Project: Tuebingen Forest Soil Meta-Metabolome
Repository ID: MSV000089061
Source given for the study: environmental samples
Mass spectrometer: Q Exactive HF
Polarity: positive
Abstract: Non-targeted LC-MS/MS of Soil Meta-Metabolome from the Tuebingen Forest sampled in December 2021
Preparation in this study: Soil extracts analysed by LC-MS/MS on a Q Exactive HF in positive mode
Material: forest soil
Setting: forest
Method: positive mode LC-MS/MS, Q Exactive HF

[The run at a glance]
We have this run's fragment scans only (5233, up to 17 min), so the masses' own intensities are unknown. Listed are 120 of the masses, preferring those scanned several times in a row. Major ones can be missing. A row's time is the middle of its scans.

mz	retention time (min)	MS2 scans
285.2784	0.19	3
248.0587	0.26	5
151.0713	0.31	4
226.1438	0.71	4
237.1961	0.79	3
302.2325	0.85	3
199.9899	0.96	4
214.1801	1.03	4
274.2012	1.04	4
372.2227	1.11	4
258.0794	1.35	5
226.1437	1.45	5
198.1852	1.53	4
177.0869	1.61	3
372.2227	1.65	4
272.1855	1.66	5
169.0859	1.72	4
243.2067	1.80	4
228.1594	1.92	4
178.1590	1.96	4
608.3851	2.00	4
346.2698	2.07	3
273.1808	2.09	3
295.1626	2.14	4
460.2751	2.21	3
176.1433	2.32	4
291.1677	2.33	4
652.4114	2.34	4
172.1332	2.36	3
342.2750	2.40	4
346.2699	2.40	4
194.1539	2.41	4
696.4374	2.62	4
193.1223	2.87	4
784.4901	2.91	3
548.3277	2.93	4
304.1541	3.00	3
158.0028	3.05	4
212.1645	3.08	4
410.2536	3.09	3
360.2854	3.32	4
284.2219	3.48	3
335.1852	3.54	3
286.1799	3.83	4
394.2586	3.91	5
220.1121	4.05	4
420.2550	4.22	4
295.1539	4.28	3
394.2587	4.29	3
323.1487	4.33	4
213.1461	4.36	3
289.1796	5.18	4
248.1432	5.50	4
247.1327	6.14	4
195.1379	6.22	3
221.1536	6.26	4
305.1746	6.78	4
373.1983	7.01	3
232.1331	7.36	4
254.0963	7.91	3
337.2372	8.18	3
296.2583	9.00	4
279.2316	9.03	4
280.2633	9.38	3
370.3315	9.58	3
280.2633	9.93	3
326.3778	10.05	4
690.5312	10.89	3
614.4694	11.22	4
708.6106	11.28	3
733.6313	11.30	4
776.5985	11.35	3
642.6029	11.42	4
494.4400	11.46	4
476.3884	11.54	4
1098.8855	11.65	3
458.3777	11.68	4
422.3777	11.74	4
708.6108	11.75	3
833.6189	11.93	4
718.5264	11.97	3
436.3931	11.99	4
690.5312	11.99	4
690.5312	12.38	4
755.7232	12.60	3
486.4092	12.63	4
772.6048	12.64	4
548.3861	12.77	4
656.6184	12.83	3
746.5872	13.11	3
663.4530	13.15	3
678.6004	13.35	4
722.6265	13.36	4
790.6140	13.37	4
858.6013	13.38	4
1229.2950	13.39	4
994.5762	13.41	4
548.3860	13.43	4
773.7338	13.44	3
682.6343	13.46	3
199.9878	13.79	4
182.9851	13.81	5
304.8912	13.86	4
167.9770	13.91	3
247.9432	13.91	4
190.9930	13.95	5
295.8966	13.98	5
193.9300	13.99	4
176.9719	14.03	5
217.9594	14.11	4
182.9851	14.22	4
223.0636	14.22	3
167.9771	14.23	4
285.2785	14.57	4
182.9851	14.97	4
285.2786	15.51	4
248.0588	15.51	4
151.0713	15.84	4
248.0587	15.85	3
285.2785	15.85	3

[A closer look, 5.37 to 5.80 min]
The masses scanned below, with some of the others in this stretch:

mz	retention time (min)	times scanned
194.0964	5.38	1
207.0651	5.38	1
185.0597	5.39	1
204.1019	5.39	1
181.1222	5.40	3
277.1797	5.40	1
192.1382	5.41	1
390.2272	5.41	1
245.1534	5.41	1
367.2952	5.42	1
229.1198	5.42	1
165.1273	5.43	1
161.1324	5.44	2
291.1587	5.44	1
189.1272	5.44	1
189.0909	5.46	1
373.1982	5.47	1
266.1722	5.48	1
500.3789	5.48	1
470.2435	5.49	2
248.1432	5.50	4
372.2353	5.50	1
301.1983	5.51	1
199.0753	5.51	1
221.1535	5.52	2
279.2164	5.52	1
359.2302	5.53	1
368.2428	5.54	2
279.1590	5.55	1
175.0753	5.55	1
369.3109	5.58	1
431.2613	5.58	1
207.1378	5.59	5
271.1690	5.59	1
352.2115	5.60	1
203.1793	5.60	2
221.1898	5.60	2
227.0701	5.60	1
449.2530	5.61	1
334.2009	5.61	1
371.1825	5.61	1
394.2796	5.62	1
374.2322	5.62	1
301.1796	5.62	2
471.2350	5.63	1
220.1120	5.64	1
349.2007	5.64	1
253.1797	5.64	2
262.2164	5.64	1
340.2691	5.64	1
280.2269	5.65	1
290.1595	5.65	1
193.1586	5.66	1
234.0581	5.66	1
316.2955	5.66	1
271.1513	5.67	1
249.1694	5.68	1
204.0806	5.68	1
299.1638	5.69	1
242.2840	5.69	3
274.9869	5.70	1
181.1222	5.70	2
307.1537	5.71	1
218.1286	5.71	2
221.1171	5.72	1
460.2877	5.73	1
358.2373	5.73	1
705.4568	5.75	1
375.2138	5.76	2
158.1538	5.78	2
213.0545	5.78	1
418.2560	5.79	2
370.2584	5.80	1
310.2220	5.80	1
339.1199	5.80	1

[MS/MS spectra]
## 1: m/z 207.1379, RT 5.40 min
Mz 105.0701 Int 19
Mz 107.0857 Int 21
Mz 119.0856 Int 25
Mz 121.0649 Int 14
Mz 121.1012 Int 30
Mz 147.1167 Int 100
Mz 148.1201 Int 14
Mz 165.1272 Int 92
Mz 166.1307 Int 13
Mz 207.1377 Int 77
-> Composition C13H19O2+; not identified further.
Annotated peaks:
207.1377 C13H19O2+ (precursor)
165.1272 C11H17O+ (loss of C2H2O)
121.0649 C8H9O+ (loss of C5H10O)
119.0856 C9H11+ (loss of C4H8O2)
107.0857 C8H11+
105.0701 C8H9+
Possible structures for C13H18O2 [M+H]+ (probability):
4-Oxo-b-ionone, CC(=O)C=CC1=C(C)C(=O)CCC1(C)C: 0.11
3,5,5-trimethyl-4-[(E)-3-oxobut-1-enyl]cyclohex-2-en-1-one, CC(=O)C=CC1C(C)=CC(=O)CC1(C)C: 0.06
none of these: 0.83

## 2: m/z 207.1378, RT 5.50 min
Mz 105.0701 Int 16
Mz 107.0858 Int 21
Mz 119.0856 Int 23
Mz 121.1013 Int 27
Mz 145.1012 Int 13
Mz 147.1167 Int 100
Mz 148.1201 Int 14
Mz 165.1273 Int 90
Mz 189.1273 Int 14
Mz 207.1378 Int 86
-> Composition C13H19O2+; not identified further.
Annotated peaks:
207.1378 C13H19O2+ (precursor)
189.1273 C13H17O+ (loss of H2O)
165.1273 C11H17O+ (loss of C2H2O)
119.0856 C9H11+ (loss of C4H8O2)
107.0858 C8H11+
105.0701 C8H9+
Possible structures for C13H18O2 [M+H]+ (probability):
4-Oxo-b-ionone, CC(=O)C=CC1=C(C)C(=O)CCC1(C)C: 0.11
3,5,5-trimethyl-4-[(E)-3-oxobut-1-enyl]cyclohex-2-en-1-one, CC(=O)C=CC1C(C)=CC(=O)CC1(C)C: 0.06
none of these: 0.83

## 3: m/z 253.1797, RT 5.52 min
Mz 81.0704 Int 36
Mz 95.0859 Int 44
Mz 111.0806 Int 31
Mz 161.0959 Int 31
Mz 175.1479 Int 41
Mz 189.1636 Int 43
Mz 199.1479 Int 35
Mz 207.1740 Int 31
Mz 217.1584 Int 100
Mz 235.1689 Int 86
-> Likely formula C15H24O3 ([M+H]+, ion C15H25O3+).
Annotated peaks:
235.1689 C15H23O2+ (loss of H2O)
217.1584 C15H21O+ (loss of 2 H2O)
207.1740 C14H23O+ (loss of CH2O2)
199.1479 C15H19+ (loss of 3 H2O)
189.1636 C14H21+ (loss of CH2O2 + H2O)
175.1479 C13H19+ (loss of C2H6O3)
111.0806 C7H11O+
95.0859 C7H11+
81.0704 C6H9+

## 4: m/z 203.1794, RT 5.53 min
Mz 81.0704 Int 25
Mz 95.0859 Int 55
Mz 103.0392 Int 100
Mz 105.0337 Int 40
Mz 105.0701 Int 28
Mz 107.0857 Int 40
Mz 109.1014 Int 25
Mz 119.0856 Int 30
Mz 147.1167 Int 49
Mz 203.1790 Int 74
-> Composition C15H23+; not identified further.
Annotated peaks:
203.1790 C15H23+ (precursor)
119.0856 C9H11+ (loss of C6H12)
109.1014 C8H13+ (loss of C7H10)
107.0857 C8H11+ (loss of C7H12)
105.0701 C8H9+ (loss of C7H14)
95.0859 C7H11+
81.0704 C6H9+

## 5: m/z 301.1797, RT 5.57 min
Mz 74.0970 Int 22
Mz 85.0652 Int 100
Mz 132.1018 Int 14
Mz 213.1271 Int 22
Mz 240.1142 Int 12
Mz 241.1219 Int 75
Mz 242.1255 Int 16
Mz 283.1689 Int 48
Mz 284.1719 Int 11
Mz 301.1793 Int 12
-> Composition C19H25O3+; not identified further.
Annotated peaks:
301.1793 C19H25O3+ (precursor)
283.1689 C19H23O2+ (loss of H2O)
241.1219 C16H17O2+ (loss of C3H8O)
240.1142 C16H16O2+•
213.1271 C15H17O+ (loss of C4H8O2)
85.0652 C5H9O+

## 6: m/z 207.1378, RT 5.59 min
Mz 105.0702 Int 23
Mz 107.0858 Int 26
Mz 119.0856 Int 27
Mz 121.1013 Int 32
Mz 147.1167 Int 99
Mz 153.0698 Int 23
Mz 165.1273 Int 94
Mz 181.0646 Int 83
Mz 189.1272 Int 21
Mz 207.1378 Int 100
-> Composition C13H19O2+; not identified further.
Annotated peaks:
207.1378 C13H19O2+ (precursor)
189.1272 C13H17O+ (loss of H2O)
165.1273 C11H17O+ (loss of C2H2O)
119.0856 C9H11+ (loss of C4H8O2)
107.0858 C8H11+
105.0702 C8H9+

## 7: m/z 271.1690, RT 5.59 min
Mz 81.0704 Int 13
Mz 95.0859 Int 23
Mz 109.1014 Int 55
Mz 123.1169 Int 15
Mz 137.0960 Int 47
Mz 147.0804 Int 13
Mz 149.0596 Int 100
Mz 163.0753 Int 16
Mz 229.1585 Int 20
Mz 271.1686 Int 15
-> Composition C18H23O2+; not identified further.
Annotated peaks:
271.1686 C18H23O2+ (precursor)
229.1585 C16H21O+ (loss of C2H2O)
163.0753 C10H11O2+
149.0596 C9H9O2+
147.0804 C10H11O+
137.0960 C9H13O+
123.1169 C9H15+
109.1014 C8H13+
95.0859 C7H11+
81.0704 C6H9+

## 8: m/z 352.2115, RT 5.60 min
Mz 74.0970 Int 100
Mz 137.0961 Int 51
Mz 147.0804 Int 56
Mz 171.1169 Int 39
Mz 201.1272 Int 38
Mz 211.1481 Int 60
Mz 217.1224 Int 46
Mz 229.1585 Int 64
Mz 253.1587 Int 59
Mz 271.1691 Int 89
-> Composition C19H30NO5+; not identified further.
Annotated peaks:
271.1691 C18H23O2+
253.1587 C18H21O+
229.1585 C16H21O+
217.1224 C14H17O2+
211.1481 C16H19+
201.1272 C14H17O+
171.1169 C13H15+
147.0804 C10H11O+
137.0961 C9H13O+

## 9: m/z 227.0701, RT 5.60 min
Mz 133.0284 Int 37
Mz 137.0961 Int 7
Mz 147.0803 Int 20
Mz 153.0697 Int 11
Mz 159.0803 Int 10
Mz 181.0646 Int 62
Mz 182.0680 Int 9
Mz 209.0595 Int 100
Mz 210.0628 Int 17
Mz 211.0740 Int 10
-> Likely formula C14H10O3 ([M+H]+, ion C14H11O3+).
Annotated peaks:
209.0595 C14H9O2+ (loss of H2O)
181.0646 C13H9O+ (loss of CH2O2)
153.0697 C12H9+ (loss of C2H2O3)
133.0284 C8H5O2+ (loss of C6H6O)

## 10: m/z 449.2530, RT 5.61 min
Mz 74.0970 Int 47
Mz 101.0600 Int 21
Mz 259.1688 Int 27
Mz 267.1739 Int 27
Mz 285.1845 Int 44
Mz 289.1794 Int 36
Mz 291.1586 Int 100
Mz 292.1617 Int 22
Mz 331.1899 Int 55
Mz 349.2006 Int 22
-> Composition C25H37O7+; not identified further.
Annotated peaks:
349.2006 C20H29O5+
331.1899 C20H27O4+
291.1586 C17H23O4+
289.1794 C18H25O3+
285.1845 C19H25O2+
267.1739 C19H23O+
259.1688 C17H23O2+
101.0600 C5H9O2+

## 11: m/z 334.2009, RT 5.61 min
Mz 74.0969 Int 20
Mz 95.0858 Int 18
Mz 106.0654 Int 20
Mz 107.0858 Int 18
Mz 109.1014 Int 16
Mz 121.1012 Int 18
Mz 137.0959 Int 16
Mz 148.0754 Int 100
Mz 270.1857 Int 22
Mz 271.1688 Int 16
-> Likely formula C19H27NO4 ([M+H]+, ion C19H28NO4+).
Annotated peaks:
271.1688 C18H23O2+ (loss of CH5NO2)
270.1857 C18H24NO+ (loss of CH2O2 + H2O)
148.0754 C9H10NO+
137.0959 C9H13O+
109.1014 C8H13+
107.0858 C8H11+
106.0654 C7H8N+
95.0858 C7H11+
74.0969 C4H12N+

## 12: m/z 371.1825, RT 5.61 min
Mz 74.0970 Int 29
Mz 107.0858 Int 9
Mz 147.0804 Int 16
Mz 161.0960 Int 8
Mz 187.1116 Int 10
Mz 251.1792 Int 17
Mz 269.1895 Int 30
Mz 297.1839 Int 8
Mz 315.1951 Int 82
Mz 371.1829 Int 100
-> Likely formula C20H28O5 ([M+Na]+, ion C20H28NaO5+). This ion alone may not settle the call.
Annotated peaks:
371.1829 C20H28NaO5+ (precursor)
297.1839 C18H26NaO2+ (loss of C2H2O3)
269.1895 C19H25O+
251.1792 C19H23+
187.1116 C13H15O+
161.0960 C11H13O+
147.0804 C10H11O+
107.0858 C8H11+

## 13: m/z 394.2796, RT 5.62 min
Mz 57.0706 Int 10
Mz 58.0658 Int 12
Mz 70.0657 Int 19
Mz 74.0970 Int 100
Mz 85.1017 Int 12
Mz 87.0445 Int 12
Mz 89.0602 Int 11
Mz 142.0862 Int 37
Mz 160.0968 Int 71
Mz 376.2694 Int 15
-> Precursor ion composition C19H40NO7+; no structure assigned.
Annotated peaks:
376.2694 C19H38NO6+ (loss of H2O)
160.0968 C7H14NO3+
142.0862 C7H12NO2+
89.0602 C4H9O2+
87.0445 C4H7O2+
85.1017 C6H13+
74.0970 C4H12N+
70.0657 C4H8N+
58.0658 C3H8N+
57.0706 C4H9+

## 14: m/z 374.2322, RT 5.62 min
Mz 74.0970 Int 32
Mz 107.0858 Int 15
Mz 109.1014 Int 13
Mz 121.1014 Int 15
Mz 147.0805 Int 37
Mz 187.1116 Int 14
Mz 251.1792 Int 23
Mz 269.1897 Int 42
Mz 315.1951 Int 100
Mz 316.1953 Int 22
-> Composition C22H32NO4+; not identified further.
Annotated peaks:
315.1951 C20H27O3+ (loss of C2H5NO)
269.1897 C19H25O+
251.1792 C19H23+
187.1116 C13H15O+
147.0805 C10H11O+
109.1014 C8H13+
107.0858 C8H11+
74.0970 C4H12N+

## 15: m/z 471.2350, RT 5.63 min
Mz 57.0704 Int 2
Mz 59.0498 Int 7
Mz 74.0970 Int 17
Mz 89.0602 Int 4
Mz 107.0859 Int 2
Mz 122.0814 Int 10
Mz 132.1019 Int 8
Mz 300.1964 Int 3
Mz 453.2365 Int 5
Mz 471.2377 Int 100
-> Best ion formula, uncertain: C25H36NaO7+. This ion alone may not settle the call.

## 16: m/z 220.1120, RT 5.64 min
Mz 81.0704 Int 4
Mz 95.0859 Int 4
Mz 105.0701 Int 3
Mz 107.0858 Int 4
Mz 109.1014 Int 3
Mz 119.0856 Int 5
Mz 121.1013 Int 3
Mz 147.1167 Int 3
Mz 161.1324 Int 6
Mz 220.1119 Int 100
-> Best ion formula, uncertain: C16H14N+.

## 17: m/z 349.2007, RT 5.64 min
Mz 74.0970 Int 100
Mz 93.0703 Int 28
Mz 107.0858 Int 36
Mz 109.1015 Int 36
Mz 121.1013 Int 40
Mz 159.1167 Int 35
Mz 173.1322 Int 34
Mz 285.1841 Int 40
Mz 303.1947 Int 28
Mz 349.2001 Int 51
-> Likely formula C20H28O5 ([M+H]+, ion C20H29O5+).
Annotated peaks:
349.2001 C20H29O5+ (precursor)
173.1322 C13H17+
109.1015 C8H13+
107.0858 C8H11+
93.0703 C7H9+

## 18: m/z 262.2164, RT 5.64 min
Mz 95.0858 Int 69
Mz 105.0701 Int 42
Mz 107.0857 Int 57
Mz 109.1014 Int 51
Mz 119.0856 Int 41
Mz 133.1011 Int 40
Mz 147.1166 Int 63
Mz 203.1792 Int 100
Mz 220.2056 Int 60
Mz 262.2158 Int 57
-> Composition C17H28NO+; not identified further.
Annotated peaks:
262.2158 C17H28NO+ (precursor)
220.2056 C15H26N+ (loss of C2H2O)
203.1792 C15H23+ (loss of C2H5NO)
119.0856 C9H11+
109.1014 C8H13+
107.0857 C8H11+
105.0701 C8H9+
95.0858 C7H11+

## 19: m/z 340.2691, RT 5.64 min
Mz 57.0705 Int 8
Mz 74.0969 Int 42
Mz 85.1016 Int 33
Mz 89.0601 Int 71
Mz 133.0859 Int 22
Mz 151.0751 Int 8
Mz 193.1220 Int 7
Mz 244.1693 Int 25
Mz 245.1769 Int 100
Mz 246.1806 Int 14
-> Best ion formula, uncertain: C16H38NO6+. The call may need more than this one scan.
Annotated peaks:
151.0751 C9H11O2+
89.0601 C4H9O2+
85.1016 C6H13+
57.0705 C4H9+

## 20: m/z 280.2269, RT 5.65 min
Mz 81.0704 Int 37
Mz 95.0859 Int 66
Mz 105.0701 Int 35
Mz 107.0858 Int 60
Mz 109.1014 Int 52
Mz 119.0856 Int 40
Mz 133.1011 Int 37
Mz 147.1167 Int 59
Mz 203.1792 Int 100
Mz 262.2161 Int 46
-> Likely formula C17H29NO2 ([M+H]+, ion C17H30NO2+).
Annotated peaks:
262.2161 C17H28NO+ (loss of H2O)
203.1792 C15H23+ (loss of C2H7NO2)
119.0856 C9H11+
109.1014 C8H13+
107.0858 C8H11+
105.0701 C8H9+
95.0859 C7H11+
81.0704 C6H9+

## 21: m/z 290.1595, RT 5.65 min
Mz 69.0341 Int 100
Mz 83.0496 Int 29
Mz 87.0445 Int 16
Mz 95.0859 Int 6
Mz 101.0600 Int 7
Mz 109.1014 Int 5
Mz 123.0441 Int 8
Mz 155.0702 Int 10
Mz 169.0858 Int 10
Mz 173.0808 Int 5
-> Likely formula C13H20O6 ([M+NH4]+, ion C13H24NO6+).
Annotated peaks:
173.0808 C8H13O4+
169.0858 C9H13O3+
155.0702 C8H11O3+
123.0441 C7H7O2+
109.1014 C8H13+
101.0600 C5H9O2+
95.0859 C7H11+
87.0445 C4H7O2+
83.0496 C5H7O+
69.0341 C4H5O+

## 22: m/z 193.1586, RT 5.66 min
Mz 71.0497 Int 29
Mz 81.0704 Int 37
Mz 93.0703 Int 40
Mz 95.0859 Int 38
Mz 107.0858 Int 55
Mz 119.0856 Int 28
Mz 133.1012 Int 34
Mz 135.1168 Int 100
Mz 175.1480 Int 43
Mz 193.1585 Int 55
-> Likely formula C13H20O ([M+H]+, ion C13H21O+).
Annotated peaks:
193.1585 C13H21O+ (precursor)
175.1480 C13H19+ (loss of H2O)
135.1168 C10H15+ (loss of C3H6O)
119.0856 C9H11+ (loss of C4H10O)
107.0858 C8H11+ (loss of C5H10O)
95.0859 C7H11+ (loss of C6H10O)
93.0703 C7H9+
81.0704 C6H9+
71.0497 C4H7O+
Possible structures for C13H20O [M+H]+ (probability):
Ionone, CC(=O)C=CC1C(C)=CCCC1(C)C: 0.05
1-(3-methyl-6-prop-1-en-2-ylcyclohex-2-en-1-yl)propan-2-one, C=C(C)C1CCC(C)=CC1CC(C)=O: 0.05
pseudoionone, CC(=O)C=CC=C(C)CCC=C(C)C: 0.04
none of these: 0.86

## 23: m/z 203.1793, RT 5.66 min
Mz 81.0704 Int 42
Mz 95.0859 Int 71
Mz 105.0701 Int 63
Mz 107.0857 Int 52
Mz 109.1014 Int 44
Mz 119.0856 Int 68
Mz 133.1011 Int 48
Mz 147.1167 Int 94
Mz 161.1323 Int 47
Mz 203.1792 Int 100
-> Composition C15H23+; not identified further.
Annotated peaks:
203.1792 C15H23+ (precursor)
161.1323 C12H17+ (loss of C3H6)
119.0856 C9H11+ (loss of C6H12)
109.1014 C8H13+ (loss of C7H10)
107.0857 C8H11+ (loss of C7H12)
105.0701 C8H9+ (loss of C7H14)
95.0859 C7H11+
81.0704 C6H9+

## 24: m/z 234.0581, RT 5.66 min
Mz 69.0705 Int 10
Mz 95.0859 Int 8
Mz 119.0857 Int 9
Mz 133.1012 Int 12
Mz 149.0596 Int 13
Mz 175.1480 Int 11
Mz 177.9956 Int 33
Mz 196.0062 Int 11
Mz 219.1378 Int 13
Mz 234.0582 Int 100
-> Mass differences fit C4H8 to 177.9956. Fragments with one fitting formula: 119.0857 C9H11+.

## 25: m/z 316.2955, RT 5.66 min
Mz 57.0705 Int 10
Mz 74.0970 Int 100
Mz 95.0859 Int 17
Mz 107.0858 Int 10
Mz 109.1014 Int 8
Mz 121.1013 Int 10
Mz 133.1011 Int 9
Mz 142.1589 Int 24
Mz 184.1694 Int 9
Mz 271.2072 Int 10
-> Candidate ion formulas, none certain: C17H38N3O2+, score 0.40. Fragments with one fitting formula: 142.1589 C9H20N+, 109.1014 C8H13+, 107.0858 C8H11+, 95.0859 C7H11+, 74.0970 C4H12N+.

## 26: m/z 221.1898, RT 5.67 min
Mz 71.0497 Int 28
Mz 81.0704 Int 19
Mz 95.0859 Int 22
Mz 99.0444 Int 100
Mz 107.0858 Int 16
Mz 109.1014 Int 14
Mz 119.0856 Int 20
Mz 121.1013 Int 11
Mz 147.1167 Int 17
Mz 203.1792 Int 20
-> Likely formula C15H24O ([M+H]+, ion C15H25O+).
Annotated peaks:
203.1792 C15H23+ (loss of H2O)
119.0856 C9H11+
109.1014 C8H13+
107.0858 C8H11+
95.0859 C7H11+
81.0704 C6H9+
71.0497 C4H7O+
Possible structures for C15H24O [M+H]+ (probability):
b-Caryophyllene oxide, C=C1CCC2OC2(C)CCC2C1CC2(C)C: 0.16
C=C1CCC(C(C)C)=CC2C1CCC2(C)O: 0.05
CC(=CCCC1(C)C2CC3C(C2)C31C)CO: 0.04
14-Hydroxyisocaryophyllene, C=C1CCC=C(CO)CCC2C1CC2(C)C: 0.04
none of these: 0.71

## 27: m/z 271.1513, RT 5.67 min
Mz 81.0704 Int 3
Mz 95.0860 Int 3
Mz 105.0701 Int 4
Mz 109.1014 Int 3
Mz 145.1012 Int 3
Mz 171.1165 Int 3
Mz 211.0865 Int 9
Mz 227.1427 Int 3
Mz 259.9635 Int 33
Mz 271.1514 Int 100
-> Composition C12H24NaO5+; not identified further. This ion alone may not settle the call.

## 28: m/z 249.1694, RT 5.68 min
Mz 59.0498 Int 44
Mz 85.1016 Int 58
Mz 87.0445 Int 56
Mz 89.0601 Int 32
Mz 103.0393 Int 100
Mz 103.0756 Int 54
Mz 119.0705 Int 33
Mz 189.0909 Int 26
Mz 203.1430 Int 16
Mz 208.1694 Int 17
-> Likely formula C12H24O5 ([M+H]+, ion C12H25O5+).
Annotated peaks:
119.0705 C5H11O3+
103.0756 C5H11O2+
103.0393 C4H7O3+
89.0601 C4H9O2+
87.0445 C4H7O2+
85.1016 C6H13+
59.0498 C3H7O+

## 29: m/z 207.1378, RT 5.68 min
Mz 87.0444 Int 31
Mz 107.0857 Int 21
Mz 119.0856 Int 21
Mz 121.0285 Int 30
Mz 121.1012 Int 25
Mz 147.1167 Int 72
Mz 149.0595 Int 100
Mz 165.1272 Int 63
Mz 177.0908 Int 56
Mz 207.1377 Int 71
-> Composition C13H19O2+; not identified further.
Annotated peaks:
207.1377 C13H19O2+ (precursor)
177.0908 C11H13O2+ (loss of C2H6)
165.1272 C11H17O+ (loss of C2H2O)
149.0595 C9H9O2+ (loss of C4H10)
121.0285 C7H5O2+ (loss of C6H14)
119.0856 C9H11+ (loss of C4H8O2)
107.0857 C8H11+
87.0444 C4H7O2+

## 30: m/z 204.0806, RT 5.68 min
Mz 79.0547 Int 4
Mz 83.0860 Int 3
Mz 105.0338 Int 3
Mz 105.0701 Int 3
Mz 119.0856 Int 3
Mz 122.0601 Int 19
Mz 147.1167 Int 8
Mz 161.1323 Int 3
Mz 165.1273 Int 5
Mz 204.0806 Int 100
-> Fragments with one fitting formula: 83.0860 C6H11+, 79.0547 C6H7+.

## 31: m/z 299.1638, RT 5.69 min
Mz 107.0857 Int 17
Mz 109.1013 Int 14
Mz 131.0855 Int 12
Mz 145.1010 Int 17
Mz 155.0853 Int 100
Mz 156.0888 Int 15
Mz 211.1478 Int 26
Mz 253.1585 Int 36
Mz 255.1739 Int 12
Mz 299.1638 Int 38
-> Composition C19H23O3+; not identified further. May be an in-source fragment.
Annotated peaks:
299.1638 C19H23O3+ (precursor)
255.1739 C18H23O+ (loss of CO2)
253.1585 C18H21O+ (loss of CH2O2)
211.1478 C16H19+ (loss of C3H4O3)
155.0853 C12H11+
109.1013 C8H13+
107.0857 C8H11+

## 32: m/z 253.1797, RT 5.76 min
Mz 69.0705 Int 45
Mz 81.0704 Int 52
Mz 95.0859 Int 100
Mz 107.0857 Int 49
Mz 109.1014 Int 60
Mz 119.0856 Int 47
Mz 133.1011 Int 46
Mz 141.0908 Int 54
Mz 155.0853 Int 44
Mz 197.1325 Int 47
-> Likely formula C15H24O3 ([M+H]+, ion C15H25O3+).
Annotated peaks:
155.0853 C12H11+
141.0908 C8H13O2+
119.0856 C9H11+
109.1014 C8H13+
107.0857 C8H11+
95.0859 C7H11+
81.0704 C6H9+
69.0705 C5H9+

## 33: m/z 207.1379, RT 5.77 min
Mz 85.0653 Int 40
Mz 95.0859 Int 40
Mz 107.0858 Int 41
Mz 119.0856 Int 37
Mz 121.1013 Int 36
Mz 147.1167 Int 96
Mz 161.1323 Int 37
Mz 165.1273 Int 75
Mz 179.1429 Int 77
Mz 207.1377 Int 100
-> Composition C13H19O2+; not identified further.
Annotated peaks:
207.1377 C13H19O2+ (precursor)
179.1429 C12H19O+ (loss of CO)
165.1273 C11H17O+ (loss of C2H2O)
161.1323 C12H17+ (loss of CH2O2)
119.0856 C9H11+ (loss of C4H8O2)
107.0858 C8H11+
95.0859 C7H11+
85.0653 C5H9O+

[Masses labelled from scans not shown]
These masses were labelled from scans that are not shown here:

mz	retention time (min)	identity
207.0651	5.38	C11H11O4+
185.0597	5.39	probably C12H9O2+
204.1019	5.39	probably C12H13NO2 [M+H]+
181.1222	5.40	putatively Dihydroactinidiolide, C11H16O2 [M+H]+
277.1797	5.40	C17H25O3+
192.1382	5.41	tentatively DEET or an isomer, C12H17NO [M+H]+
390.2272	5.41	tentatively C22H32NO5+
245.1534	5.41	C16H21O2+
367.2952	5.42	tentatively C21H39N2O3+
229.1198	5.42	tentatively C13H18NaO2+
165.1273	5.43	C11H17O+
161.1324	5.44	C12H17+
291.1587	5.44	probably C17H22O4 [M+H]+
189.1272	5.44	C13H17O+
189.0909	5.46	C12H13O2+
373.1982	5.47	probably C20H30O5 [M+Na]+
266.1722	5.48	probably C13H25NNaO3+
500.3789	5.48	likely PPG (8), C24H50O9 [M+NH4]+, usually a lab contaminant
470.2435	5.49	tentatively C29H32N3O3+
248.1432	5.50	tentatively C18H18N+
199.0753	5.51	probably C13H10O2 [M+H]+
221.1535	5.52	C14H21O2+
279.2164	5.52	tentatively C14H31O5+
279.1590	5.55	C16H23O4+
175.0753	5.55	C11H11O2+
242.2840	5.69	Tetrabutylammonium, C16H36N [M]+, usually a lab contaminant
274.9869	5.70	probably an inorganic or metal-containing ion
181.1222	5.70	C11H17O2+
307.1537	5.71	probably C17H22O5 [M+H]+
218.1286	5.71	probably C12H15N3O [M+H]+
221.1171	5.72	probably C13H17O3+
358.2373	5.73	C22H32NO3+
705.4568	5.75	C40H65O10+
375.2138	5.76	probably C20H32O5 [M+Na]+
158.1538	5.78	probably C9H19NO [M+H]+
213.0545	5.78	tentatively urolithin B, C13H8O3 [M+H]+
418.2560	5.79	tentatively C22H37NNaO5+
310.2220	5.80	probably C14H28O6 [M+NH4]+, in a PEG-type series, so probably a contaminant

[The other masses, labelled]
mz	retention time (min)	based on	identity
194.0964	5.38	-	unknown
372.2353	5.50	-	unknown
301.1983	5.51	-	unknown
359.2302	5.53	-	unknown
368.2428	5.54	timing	probably [M+NH4]+ of the molecule that gives 373.1982 (C20H30O5)
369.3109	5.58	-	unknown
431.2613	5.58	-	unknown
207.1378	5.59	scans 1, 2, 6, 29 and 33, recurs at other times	C13H19O2+ (perhaps background, or a peak's tail)
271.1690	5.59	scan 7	C18H23O2+
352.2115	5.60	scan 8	C19H30NO5+
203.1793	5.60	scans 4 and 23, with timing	probably [M+H-H2O]+ of the molecule that gives 221.1898 (C15H24O)
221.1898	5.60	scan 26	probably C15H24O [M+H]+
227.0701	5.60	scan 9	probably C14H10O3 [M+H]+
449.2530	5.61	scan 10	C25H37O7+
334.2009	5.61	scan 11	probably C19H27NO4 [M+H]+
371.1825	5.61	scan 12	probably C20H28O5 [M+Na]+
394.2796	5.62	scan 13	C19H40NO7+
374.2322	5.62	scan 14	C22H32NO4+
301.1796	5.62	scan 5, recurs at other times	C19H25O3+ (perhaps background, or a peak's tail)
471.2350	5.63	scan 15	tentatively C25H36NaO7+
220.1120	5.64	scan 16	tentatively C16H14N+
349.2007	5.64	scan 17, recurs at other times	probably C20H28O5 [M+H]+ (perhaps background, or a peak's tail)
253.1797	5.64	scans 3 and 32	probably C15H24O3 [M+H]+
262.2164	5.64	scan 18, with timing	probably [M+H-H2O]+ of the molecule that gives 280.2269 (C17H29NO2)
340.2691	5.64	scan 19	tentatively C16H38NO6+
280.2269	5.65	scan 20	probably C17H29NO2 [M+H]+
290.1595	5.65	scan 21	probably C13H20O6 [M+NH4]+
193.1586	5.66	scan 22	probably C13H20O [M+H]+
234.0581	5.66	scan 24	unknown
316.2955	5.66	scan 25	unknown
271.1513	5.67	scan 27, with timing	probably [M+Na]+ of the molecule that gives 249.1694 (C12H24O5)
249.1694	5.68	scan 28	probably C12H24O5 [M+H]+
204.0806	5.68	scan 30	unknown
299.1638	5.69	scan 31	C19H23O3+
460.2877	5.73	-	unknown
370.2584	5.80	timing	probably [M+NH4]+ of the molecule that gives 375.2138 (C20H32O5)
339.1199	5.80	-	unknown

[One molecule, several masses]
- At 5.47 min, 2 masses probably come from one molecule, C20H30O5: 373.1982 [M+Na]+ and 368.2428 [M+NH4]+.
- At 5.60 min, 2 masses probably come from one molecule, C15H24O: 221.1898 [M+H]+ and 203.1793 [M+H-H2O]+.
- At 5.65 min, 2 masses probably come from one molecule, C17H29NO2: 280.2269 [M+H]+ and 262.2164 [M+H-H2O]+.
- At 5.68 min, 2 masses probably come from one molecule, C12H24O5: 249.1694 [M+H]+ and 271.1513 [M+Na]+.
- At 5.76 min, 2 masses probably come from one molecule, C20H32O5: 375.2138 [M+Na]+ and 370.2584 [M+NH4]+.